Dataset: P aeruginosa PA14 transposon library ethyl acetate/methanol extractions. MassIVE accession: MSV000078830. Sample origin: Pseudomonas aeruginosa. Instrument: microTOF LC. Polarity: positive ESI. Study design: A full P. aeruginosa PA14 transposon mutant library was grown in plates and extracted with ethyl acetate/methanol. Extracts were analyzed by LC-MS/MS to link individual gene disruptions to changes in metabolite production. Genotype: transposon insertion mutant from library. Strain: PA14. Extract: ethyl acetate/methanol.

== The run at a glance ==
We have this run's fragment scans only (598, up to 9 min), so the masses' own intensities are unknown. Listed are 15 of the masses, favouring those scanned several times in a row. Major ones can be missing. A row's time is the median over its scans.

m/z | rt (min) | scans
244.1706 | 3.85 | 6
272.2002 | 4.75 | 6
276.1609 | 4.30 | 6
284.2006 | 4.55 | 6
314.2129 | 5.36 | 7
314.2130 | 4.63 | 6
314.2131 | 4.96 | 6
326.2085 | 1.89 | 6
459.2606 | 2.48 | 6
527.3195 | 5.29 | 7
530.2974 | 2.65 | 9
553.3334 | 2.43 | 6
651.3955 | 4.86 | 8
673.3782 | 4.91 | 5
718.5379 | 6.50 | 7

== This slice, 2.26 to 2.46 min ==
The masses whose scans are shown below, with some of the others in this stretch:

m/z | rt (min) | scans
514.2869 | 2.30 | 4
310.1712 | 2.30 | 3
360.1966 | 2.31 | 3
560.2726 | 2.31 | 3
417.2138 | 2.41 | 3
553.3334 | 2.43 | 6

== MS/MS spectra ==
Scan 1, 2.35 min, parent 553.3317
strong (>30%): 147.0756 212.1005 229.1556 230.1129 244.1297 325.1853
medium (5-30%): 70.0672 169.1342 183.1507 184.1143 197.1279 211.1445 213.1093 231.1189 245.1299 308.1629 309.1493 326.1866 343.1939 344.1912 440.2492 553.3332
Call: Ion C26H45N6O7+, likely [M+H]+ of C26H44N6O7; structure open. A better scan would help confirm this. Confidence 0.75.
Candidates for C26H44N6O7 [M+H]+, with the chance of each:
- 27% CC(C)CC(N)C(=O)N1CCCC1C(=O)NC(C(=O)N1CCCC1C(=O)NC(CCC(N)=O)C(=O)O)C(C)C
- 6% CCC(C)C(N)C(=O)N1CCCC1C(=O)NC(C(=O)N1CCCC1C(=O)NC(CCC(N)=O)C(=O)O)C(C)C (in silico)
- 67% none of these
Fragment ions:
- 147.0756 C5H11N2O3+
- 169.1342 C9H17N2O+
- 183.1507 C10H19N2O+
- 197.1279 C10H17N2O2+
- 211.1445 C11H19N2O2+
- 229.1556 C11H21N2O3+
- 230.1129 C9H16N3O4+
- 244.1297 C10H18N3O4+
- 308.1629 C15H22N3O4+
- 309.1493 C9H21N6O6+
- 344.1912 C14H26N5O5+
- 553.3332 C26H45N6O7+ precursor

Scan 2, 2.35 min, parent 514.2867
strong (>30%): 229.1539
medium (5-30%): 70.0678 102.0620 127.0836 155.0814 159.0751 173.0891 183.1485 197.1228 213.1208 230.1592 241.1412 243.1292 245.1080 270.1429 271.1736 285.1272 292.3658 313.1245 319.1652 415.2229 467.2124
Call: Ion C23H40N5O8+, likely [M+H]+ of C23H39N5O8; structure open. A better scan would help confirm this. Confidence 0.90.
Fragment ions:
- 155.0814 C7H11N2O2+
- 183.1485 C10H19N2O+
- 197.1228 C5H17N4O4+
- 229.1539 C11H21N2O3+
- 243.1292 C6H19N4O6+
- 271.1736 C12H23N4O3+
- 285.1272 C9H21N2O8+
- 313.1245 C15H21O7+
- 319.1652 C17H23N2O4+ loss of C6H17N3O4

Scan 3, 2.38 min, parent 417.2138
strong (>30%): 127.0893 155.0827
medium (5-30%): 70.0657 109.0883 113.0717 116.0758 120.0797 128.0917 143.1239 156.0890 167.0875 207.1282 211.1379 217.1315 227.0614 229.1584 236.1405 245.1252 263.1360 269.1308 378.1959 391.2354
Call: Ion C21H29N4O5+, likely [M+H]+ of C21H28N4O5; structure open. Confidence 0.85. Likely class: Polypeptides. A better scan would help confirm this.
Candidates for C21H28N4O5 [M+H]+, with the chance of each:
- 12% NCC(=O)N1CCCC1C(=O)NC(Cc1ccccc1)C(=O)N1CCCC1C(=O)O (in silico)
- 88% none of these
Fragment ions:
- 70.0657 C4H8N+
- 113.0717 C5H9N2O+
- 120.0797 C8H10N+
- 155.0827 C7H11N2O2+
- 211.1379 C6H19N4O4+
- 229.1584 C16H21O+ loss of C5H8N4O4
- 245.1252 C9H17N4O4+ loss of C12H12O
- 269.1308 C16H17N2O2+ loss of C5H12N2O3

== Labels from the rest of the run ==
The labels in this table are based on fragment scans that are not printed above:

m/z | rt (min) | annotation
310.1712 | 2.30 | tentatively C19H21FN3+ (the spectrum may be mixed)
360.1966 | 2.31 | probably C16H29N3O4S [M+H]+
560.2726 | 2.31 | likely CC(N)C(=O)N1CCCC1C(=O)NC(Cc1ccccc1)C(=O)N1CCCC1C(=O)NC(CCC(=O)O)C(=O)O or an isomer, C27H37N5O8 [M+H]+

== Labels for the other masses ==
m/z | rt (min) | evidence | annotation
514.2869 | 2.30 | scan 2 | probably C23H39N5O8 [M+H]+
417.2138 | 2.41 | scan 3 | probably C21H28N4O5 [M+H]+
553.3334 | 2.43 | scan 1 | probably C26H44N6O7 [M+H]+